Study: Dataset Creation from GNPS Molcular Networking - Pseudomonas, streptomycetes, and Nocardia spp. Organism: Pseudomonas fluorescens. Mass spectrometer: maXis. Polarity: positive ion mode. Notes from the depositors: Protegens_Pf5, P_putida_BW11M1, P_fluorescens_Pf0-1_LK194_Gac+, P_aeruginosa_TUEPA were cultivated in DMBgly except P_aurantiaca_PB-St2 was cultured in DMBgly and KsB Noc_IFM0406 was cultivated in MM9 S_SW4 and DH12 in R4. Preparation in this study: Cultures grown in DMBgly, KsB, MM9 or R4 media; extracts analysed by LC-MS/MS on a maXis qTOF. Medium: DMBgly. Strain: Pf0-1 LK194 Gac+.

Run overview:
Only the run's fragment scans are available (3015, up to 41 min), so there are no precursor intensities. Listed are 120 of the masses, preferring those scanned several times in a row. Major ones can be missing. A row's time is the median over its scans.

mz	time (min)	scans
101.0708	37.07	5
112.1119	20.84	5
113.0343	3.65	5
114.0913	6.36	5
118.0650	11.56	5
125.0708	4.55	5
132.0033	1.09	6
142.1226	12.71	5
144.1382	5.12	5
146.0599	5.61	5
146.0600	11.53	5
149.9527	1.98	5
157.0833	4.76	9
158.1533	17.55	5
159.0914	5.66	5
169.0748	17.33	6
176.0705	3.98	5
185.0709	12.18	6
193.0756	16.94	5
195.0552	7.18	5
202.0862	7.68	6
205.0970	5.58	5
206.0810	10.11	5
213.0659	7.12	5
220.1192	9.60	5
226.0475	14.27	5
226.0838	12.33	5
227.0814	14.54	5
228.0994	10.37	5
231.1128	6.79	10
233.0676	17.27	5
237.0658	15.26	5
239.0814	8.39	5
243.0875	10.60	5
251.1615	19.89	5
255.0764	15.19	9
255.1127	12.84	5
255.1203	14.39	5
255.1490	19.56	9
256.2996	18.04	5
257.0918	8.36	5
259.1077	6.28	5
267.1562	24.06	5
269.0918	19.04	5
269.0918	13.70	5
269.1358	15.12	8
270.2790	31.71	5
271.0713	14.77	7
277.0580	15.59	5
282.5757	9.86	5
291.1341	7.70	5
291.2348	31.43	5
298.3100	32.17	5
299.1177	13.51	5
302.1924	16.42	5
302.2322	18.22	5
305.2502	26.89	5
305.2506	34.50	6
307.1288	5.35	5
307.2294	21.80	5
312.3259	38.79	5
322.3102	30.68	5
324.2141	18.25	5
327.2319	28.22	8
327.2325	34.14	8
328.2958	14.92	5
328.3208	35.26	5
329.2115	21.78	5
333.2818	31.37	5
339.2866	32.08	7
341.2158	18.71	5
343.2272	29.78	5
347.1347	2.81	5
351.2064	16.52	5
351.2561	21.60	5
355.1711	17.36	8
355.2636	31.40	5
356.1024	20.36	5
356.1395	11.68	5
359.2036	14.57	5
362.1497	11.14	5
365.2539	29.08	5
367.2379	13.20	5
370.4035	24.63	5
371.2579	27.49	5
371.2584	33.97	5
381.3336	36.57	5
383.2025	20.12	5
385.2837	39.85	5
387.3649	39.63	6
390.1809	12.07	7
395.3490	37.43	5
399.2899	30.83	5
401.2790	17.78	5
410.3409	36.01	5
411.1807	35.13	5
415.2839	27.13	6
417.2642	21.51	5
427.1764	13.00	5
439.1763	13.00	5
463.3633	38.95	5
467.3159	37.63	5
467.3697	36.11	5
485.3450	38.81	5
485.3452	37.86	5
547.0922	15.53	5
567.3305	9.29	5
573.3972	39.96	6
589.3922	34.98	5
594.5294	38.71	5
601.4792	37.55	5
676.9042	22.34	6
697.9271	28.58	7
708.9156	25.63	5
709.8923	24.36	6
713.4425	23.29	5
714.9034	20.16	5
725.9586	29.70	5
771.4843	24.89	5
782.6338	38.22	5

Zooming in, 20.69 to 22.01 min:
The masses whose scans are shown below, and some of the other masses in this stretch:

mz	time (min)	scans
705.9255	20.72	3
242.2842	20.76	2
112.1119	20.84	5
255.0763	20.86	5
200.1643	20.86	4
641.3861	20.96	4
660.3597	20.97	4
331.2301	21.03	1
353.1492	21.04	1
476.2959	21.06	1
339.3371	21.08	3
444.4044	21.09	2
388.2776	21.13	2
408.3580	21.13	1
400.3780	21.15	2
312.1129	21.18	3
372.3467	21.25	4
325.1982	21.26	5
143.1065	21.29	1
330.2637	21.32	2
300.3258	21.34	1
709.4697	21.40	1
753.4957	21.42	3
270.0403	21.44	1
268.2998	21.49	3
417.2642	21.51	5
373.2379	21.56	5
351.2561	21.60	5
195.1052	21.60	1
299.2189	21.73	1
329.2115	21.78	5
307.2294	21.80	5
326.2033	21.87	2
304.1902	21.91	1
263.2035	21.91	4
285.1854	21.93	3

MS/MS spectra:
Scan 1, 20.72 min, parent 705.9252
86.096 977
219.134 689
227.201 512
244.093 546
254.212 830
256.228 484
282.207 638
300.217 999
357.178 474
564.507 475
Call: By mass alone: 86.096 C5H12N+. Often a marker: 86.096 (leucine or isoleucine immonium); isomers are possible. No formula scored well. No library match.

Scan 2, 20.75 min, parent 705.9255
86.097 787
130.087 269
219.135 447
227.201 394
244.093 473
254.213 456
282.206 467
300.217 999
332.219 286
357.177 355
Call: By mass alone: 130.087 C6H12NO2+, 86.097 C5H12N+. Often a marker: 86.097 (leucine or isoleucine immonium); isomers are possible. No formula scored well. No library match.

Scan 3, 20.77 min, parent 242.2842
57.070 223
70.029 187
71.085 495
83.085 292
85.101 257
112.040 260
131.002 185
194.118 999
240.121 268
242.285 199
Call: The ion is C16H36N+. This scan alone may not settle the call. Some main peaks are unassigned, so the spectrum may be mixed.

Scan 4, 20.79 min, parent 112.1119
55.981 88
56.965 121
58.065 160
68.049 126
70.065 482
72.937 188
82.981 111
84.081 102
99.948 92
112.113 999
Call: Ion C7H14N+, likely [M+H]+ of C7H13N; structure open. Confidence 0.75.
Assigned peaks:
58.065: C3H8N+ loss of C4H6
68.049: C4H6N+ loss of C3H8
70.065: C4H8N+ loss of C3H6
84.081: C5H10N+ loss of C2H4
112.113: C7H14N+ (precursor)

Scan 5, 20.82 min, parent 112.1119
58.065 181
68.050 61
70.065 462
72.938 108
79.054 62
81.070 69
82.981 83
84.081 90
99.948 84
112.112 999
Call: Ion C7H14N+, likely [M+H]+ of C7H13N; structure open. Confidence 0.84.
Assigned peaks:
58.065: C3H8N+ loss of C4H6
68.050: C4H6N+ loss of C3H8
70.065: C4H8N+ loss of C3H6
81.070: C6H9+ loss of CH5N
84.081: C5H10N+ loss of C2H4
112.112: C7H14N+ (precursor)

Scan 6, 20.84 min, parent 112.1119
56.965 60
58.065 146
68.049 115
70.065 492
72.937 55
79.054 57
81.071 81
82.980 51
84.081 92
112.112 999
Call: Ion C7H14N+, likely [M+H]+ of C7H13N; structure open. Confidence 0.86.
Assigned peaks:
58.065: C3H8N+ loss of C4H6
68.049: C4H6N+ loss of C3H8
70.065: C4H8N+ loss of C3H6
81.071: C6H9+ loss of CH5N
84.081: C5H10N+ loss of C2H4
112.112: C7H14N+ (precursor)

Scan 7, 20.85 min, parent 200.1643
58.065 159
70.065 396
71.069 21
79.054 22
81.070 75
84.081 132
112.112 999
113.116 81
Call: Ion C11H22NO2+, likely [M+H]+ of C11H21NO2; structure open. Confidence 0.99.
Assigned peaks:
58.065: C3H8N+
70.065: C4H8N+
81.070: C6H9+
84.081: C5H10N+
112.112: C7H14N+ loss of C4H8O2

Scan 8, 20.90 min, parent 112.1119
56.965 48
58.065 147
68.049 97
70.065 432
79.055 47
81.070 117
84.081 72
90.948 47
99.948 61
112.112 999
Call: Ion C7H14N+, likely [M+H]+ of C7H13N; structure open. Confidence 0.85.
Assigned peaks:
58.065: C3H8N+ loss of C4H6
68.049: C4H6N+ loss of C3H8
70.065: C4H8N+ loss of C3H6
81.070: C6H9+ loss of CH5N
84.081: C5H10N+ loss of C2H4
112.112: C7H14N+ (precursor)

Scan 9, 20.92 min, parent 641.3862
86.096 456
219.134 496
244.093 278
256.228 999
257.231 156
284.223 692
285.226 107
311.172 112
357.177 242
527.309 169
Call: By mass alone: 86.096 C5H12N+. Often a marker: 86.096 (leucine or isoleucine immonium); isomers are possible. No formula scored well. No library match.

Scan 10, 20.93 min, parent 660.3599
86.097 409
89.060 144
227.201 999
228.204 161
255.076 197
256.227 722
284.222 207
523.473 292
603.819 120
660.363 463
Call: By mass alone: 89.060 C4H9O2+, 86.097 C5H12N+. Often a marker: 86.097 (leucine or isoleucine immonium); isomers are possible. No formula scored well. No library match.

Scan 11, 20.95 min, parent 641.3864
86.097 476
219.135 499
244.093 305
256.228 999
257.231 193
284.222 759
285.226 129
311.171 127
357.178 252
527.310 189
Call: By mass alone: 86.097 C5H12N+. Often a marker: 86.097 (leucine or isoleucine immonium); isomers are possible. No formula scored well. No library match.

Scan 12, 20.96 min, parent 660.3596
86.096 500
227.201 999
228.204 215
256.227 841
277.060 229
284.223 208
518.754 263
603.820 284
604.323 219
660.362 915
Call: By mass alone: 86.096 C5H12N+. Often a marker: 86.096 (leucine or isoleucine immonium); isomers are possible. No formula scored well. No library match.

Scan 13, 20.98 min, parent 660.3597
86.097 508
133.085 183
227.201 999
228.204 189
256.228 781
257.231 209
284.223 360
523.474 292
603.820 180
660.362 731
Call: By mass alone: 86.097 C5H12N+. Often a marker: 86.097 (leucine or isoleucine immonium); isomers are possible. No formula scored well. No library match.

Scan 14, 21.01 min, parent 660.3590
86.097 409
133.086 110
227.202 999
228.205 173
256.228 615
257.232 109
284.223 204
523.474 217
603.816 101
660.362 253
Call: By mass alone: 133.086 C6H13O3+, 86.097 C5H12N+. Often a marker: 86.097 (leucine or isoleucine immonium); isomers are possible. No formula scored well. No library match.

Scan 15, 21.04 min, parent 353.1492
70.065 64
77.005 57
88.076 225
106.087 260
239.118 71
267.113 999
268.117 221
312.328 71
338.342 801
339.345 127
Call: Best ion formula, uncertain: C20H21N2O4+. Confidence 0.58.
Assigned peaks:
70.065: C4H8N+
88.076: C4H10NO+
106.087: C4H12NO2+
239.118: C15H15N2O+
267.113: C16H15N2O2+ loss of C4H6O2

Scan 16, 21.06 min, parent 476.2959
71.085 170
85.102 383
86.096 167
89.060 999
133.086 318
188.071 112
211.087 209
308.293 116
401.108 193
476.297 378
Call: By mass alone: 133.086 C6H13O3+, 89.060 C4H9O2+, 86.096 C5H12N+, 85.102 C6H13+, 71.085 C5H11+. Often a marker: 133.086 (polyethylene glycol unit), 89.060 (polyethylene glycol unit), 86.096 (leucine or isoleucine immonium); isomers are possible. Ranked ion formulas (unconfirmed): C22H42N3O8+ 0.09. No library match.

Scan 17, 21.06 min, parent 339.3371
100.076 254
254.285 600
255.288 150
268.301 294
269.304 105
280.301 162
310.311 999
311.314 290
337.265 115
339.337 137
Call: Ion C21H43N2O+, likely [M+H]+ of C21H42N2O; structure open. Confidence 0.81.
Assigned peaks:
100.076: C5H10NO+
254.285: C17H36N+ loss of C4H7NO
268.301: C18H38N+ loss of C3H5NO
280.301: C19H38N+ loss of C2H5NO
310.311: C20H40NO+ loss of CH3N
339.337: C21H43N2O+ (precursor)

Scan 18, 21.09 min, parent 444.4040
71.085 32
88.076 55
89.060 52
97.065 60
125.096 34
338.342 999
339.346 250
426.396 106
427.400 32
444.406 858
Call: Ion C26H54NO4+, likely [M+H]+ of C26H53NO4; structure open. Confidence 0.85.
Assigned peaks:
88.076: C4H10NO+
97.065: C6H9O+
338.342: C22H44NO+
426.396: C26H52NO3+ loss of H2O
444.406: C26H54NO4+ (precursor)
Possible structures for C26H53NO4 [M+H]+ (probability):
CCCCCCCCC=CCCCCCCCCN(CCO)CCOCCOCCO (in silico), p=15%
none of these, p=85%

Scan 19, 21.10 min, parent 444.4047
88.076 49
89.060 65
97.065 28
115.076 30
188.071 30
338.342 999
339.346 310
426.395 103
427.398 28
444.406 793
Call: Ion C26H54NO4+, likely [M+H]+ of C26H53NO4; structure open. Confidence 0.84.
Assigned peaks:
88.076: C4H10NO+
338.342: C22H44NO+
426.395: C26H52NO3+ loss of H2O
444.406: C26H54NO4+ (precursor)
Possible structures for C26H53NO4 [M+H]+ (probability):
CCCCCCCCC=CCCCCCCCCN(CCO)CCOCCOCCO (in silico), p=15%
none of these, p=85%

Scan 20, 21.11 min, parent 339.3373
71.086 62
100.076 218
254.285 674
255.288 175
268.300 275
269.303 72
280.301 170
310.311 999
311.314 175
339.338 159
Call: Ion C21H43N2O+, likely [M+H]+ of C21H42N2O; structure open. Confidence 0.81.
Assigned peaks:
71.086: C5H11+
100.076: C5H10NO+
254.285: C17H36N+ loss of C4H7NO
268.300: C18H38N+ loss of C3H5NO
280.301: C19H38N+ loss of C2H5NO
310.311: C20H40NO+ loss of CH3N
339.338: C21H43N2O+ (precursor)

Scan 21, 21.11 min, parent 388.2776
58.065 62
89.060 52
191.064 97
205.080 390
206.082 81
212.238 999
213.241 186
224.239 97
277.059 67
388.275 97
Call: By mass alone: 89.060 C4H9O2+, 58.065 C3H8N+. Ranked ion formulas (unconfirmed): C23H38N3S+ 0.12. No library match.

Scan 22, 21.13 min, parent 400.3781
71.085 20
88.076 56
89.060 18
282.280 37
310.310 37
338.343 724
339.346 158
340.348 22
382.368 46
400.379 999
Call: Tentatively CCCCCCCCC=CCCCCCCCCN(CCO)CCOCCO or a related isomer (C24H49NO3, [M+H]+). Confidence 0.70.
Assigned peaks:
88.076: C4H10NO+
282.280: C18H36NO+
310.310: C20H40NO+ loss of C4H10O2
338.343: C22H44NO+ loss of C2H6O2
382.368: C24H48NO2+ loss of H2O
400.379: C24H50NO3+ (precursor)

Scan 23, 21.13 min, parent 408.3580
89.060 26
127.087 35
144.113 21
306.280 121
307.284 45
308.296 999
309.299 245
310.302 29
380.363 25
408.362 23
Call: Ion C24H46N3O2+, likely [M+H]+ of C24H45N3O2; structure open. Confidence 0.93.
Assigned peaks:
306.280: C20H36NO+
308.296: C20H38NO+
408.362: C24H46N3O2+ (precursor)
Possible structures for C24H45N3O2 [M+H]+ (probability):
CCCCCCCCC=CCCCCCCCC(=O)NCCN1CCNC(=O)C1 (in silico), p=19%
none of these, p=81%

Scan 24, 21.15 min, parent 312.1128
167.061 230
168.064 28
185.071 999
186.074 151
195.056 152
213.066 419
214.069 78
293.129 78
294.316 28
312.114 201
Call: Ion C20H14N3O+, likely [M+H]+ of C20H13N3O; structure open. Confidence 0.96.
Assigned peaks:
167.061: C11H7N2+
185.071: C11H9N2O+
195.056: C12H7N2O+
312.114: C20H14N3O+ (precursor)
Possible structures for C20H13N3O [M+H]+ (probability):
(1H-Indol-3-yl)(9H-pyrido[3,4-b]indol-1-yl)methanone, O=C(c1c[nH]c2ccccc12)c1nccc2c1[nH]c1ccccc12, p=16%
Marinoquinoline F, O=C(c1c[nH]c2ccccc12)c1nc2ccccc2c2cc[nH]c12, p=10%
none of these, p=74%

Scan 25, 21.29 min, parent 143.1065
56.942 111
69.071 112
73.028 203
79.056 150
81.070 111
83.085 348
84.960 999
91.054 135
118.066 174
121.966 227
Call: The ion is C8H15O2+. Some main peaks are unassigned, so the spectrum may be mixed.

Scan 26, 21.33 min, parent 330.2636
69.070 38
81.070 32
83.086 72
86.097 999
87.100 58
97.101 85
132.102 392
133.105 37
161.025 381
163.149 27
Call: Ion C18H36NO4+, likely [M+H]+ of C18H35NO4; structure open. Confidence 0.94. Class: Carboxylic acids and derivatives.
Assigned peaks:
83.086: C6H11+
86.097: C5H12N+
97.101: C7H13+
132.102: C6H14NO2+

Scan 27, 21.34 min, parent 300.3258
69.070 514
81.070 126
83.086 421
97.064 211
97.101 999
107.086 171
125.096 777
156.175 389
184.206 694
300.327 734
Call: Ion C19H42NO+, likely [M+H]+ of C19H41NO; structure open. Confidence 0.80.
Assigned peaks:
69.070: C5H9+
81.070: C6H9+
83.086: C6H11+
97.101: C7H13+
156.175: C10H22N+
184.206: C12H26N+
300.327: C19H42NO+ (precursor)

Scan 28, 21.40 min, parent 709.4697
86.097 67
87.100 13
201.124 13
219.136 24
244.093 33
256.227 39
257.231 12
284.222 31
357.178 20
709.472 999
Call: By mass alone: 86.097 C5H12N+. Often a marker: 86.097 (leucine or isoleucine immonium); isomers are possible. No formula scored well. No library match.

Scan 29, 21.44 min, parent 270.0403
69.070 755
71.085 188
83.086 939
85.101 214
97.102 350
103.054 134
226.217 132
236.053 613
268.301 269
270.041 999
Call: Best ion formula, uncertain: C15H12NS2+. This ion alone may not settle the call.

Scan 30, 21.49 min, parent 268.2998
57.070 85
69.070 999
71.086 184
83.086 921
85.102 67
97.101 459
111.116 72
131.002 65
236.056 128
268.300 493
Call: The ion is C18H38N+. Confidence 1.00.
Assigned peaks:
57.070: C4H9+
69.070: C5H9+
71.086: C5H11+
83.086: C6H11+
85.102: C6H13+
97.101: C7H13+
111.116: C8H15+
268.300: C18H38N+ (precursor)

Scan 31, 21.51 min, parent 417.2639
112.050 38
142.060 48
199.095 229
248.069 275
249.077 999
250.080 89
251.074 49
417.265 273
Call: Ion C20H42NaO5S+, likely [M+Na]+ of C20H42O5S; structure open. Confidence 0.81. Class: Organooxygen compounds.
Assigned peaks:
199.095: C8H16NaO4+
249.077: C8H18NaO5S+
417.265: C20H42NaO5S+ (precursor)
Possible structures for C20H42O5S [M+Na]+ (probability):
CCCCCCCCCCCC[S+]([O-])CCOCCOCCOCCO (in silico), p=14%
none of these, p=86%

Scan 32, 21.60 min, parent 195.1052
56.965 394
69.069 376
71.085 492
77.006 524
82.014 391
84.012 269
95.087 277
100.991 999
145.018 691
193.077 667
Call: By mass alone: 71.085 C5H11+. No formula scored well. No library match.

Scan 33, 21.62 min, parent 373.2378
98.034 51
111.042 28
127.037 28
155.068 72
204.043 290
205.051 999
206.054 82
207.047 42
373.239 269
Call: Best ion formula, uncertain: C18H38NaO4S+. Confidence 0.68.
Assigned peaks:
155.068: C6H12NaO3+
373.239: C18H38NaO4S+ (precursor)
Possible structures for C18H38O4S [M+Na]+ (probability):
CCCCCCCCCCCCS(=O)CCOCCOCCO (in silico), p=13%
none of these, p=87%

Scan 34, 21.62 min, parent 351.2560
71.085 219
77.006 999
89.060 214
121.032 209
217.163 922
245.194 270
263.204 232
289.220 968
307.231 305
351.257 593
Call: Best formula C18H38O4S as [M+H]+; not identified further.
Assigned peaks:
71.085: C5H11+
77.006: C2H5OS+
121.032: C4H9O2S+
217.163: C12H25OS+
245.194: C14H29OS+
263.204: C14H31O2S+ loss of C4H8O2
289.220: C16H33O2S+ loss of C2H6O2
307.231: C16H35O3S+ loss of C2H4O
351.257: C18H39O4S+ (precursor)

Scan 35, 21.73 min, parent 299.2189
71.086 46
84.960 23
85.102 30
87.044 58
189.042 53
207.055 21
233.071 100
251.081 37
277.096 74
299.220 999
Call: By mass alone: 87.044 C4H7O2+, 85.102 C6H13+, 71.086 C5H11+. No formula scored well. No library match.

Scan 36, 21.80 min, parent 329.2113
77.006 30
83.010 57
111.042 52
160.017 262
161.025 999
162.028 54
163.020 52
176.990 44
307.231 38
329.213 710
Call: Tentatively 2-(2-dodecylsulfinylethoxy)ethanol, CCCCCCCCCCCCS(=O)CCOCCO or a related isomer (C16H34O3S, [M+Na]+). Confidence 0.63. Class: Organooxygen compounds.
Assigned peaks:
83.010: C2H4NaO2+
111.042: C4H8NaO2+
329.213: C16H34NaO3S+ (precursor)

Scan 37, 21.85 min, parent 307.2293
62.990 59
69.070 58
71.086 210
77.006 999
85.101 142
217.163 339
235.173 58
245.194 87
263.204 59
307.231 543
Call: Elutes with scan 36, and together they fit one molecule, C16H34O3S, as [M+Na]+ there and [M+H]+ here. Tentatively 2-(2-dodecylsulfinylethoxy)ethanol, CCCCCCCCCCCCS(=O)CCOCCO or a related isomer (C16H34O3S, [M+H]+). Confidence 0.52.
Assigned peaks:
62.990: CH3OS+
69.070: C5H9+
71.086: C5H11+
77.006: C2H5OS+
85.101: C6H13+
217.163: C12H25OS+ loss of C4H10O2
235.173: C12H27O2S+ loss of C4H8O
245.194: C14H29OS+ loss of C2H6O2
263.204: C14H31O2S+ loss of C2H4O
307.231: C16H35O3S+ (precursor)
Possible structures for C16H34O3S [M+H]+ (probability):
2-(2-dodecylsulfinylethoxy)ethanol, CCCCCCCCCCCCS(=O)CCOCCO, p=46%
none of these, p=54%

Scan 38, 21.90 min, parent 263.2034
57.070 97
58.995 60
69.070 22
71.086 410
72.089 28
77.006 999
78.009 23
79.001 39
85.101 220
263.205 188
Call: By mass alone: 85.101 C6H13+, 71.086 C5H11+, 57.070 C4H9+. Ranked ion formulas (unconfirmed): C14H31O2S+ 0.35. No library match.

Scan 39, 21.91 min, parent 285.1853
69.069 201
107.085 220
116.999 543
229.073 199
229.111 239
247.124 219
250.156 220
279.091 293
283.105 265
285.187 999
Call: By mass alone: 69.069 C5H9+. No formula scored well. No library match.

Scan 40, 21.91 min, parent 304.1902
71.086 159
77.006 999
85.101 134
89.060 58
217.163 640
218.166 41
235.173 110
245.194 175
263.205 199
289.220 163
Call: Best ion formula, uncertain: C18H26NO3+. Some main peaks are unassigned, so the spectrum may be mixed.

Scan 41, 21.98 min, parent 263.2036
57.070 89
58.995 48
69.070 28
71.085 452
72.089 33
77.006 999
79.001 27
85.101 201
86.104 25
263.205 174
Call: By mass alone: 85.101 C6H13+, 71.085 C5H11+, 57.070 C4H9+. Ranked ion formulas (unconfirmed): C14H31O2S+ 0.30. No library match.

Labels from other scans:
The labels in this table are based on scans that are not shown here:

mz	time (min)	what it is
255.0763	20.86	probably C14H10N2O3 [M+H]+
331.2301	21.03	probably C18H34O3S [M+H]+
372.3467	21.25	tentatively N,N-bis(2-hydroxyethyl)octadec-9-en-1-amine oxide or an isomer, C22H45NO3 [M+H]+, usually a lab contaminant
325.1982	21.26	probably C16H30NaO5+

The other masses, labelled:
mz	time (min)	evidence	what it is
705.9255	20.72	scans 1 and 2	unknown
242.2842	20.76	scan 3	probably C16H36N+ (the spectrum may be mixed), in a PEG-type series, so probably a contaminant
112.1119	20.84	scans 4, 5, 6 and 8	probably C7H13N [M+H]+
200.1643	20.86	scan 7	probably C11H21NO2 [M+H]+
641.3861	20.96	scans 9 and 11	unknown
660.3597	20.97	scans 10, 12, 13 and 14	unknown
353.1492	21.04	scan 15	tentatively C20H21N2O4+
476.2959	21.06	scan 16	unknown
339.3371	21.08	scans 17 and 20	probably C21H42N2O [M+H]+
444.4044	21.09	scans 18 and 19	probably C26H53NO4 [M+H]+
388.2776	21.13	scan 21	unknown
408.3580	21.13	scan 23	probably C24H45N3O2 [M+H]+
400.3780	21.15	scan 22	tentatively CCCCCCCCC=CCCCCCCCCN(CCO)CCOCCO or an isomer, C24H49NO3 [M+H]+, usually a lab contaminant
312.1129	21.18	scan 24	probably C20H13N3O [M+H]+
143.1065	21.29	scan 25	probably C8H15O2+ (the spectrum may be mixed)
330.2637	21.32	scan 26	probably C18H35NO4 [M+H]+
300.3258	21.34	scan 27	probably C19H41NO [M+H]+
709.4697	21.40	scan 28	unknown
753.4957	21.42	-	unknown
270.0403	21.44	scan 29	tentatively C15H12NS2+
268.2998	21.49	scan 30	C18H38N+
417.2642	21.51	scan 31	probably C20H42O5S [M+Na]+
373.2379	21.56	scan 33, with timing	probably [M+Na]+ of the molecule that gives 351.2561 (C18H38O4S)
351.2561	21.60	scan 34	probably C18H38O4S [M+H]+
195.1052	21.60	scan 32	unknown
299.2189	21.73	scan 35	unknown
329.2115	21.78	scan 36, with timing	probably [M+Na]+ of the molecule that gives 307.2294 (tentatively 2-(2-dodecylsulfinylethoxy)ethanol or an isomer)
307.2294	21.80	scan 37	tentatively 2-(2-dodecylsulfinylethoxy)ethanol or an isomer, C16H34O3S [M+H]+
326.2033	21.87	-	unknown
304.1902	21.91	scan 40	tentatively C18H26NO3+ (the spectrum may be mixed)
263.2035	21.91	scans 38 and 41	unknown
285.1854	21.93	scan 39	unknown

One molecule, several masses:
- At 21.60 min, 2 masses probably come from one molecule, C18H38O4S: 351.2561 [M+H]+ and 373.2379 [M+Na]+.
- At 21.80 min, 2 masses probably come from one molecule, tentatively 2-(2-dodecylsulfinylethoxy)ethanol or an isomer (C16H34O3S): 307.2294 [M+H]+ and 329.2115 [M+Na]+.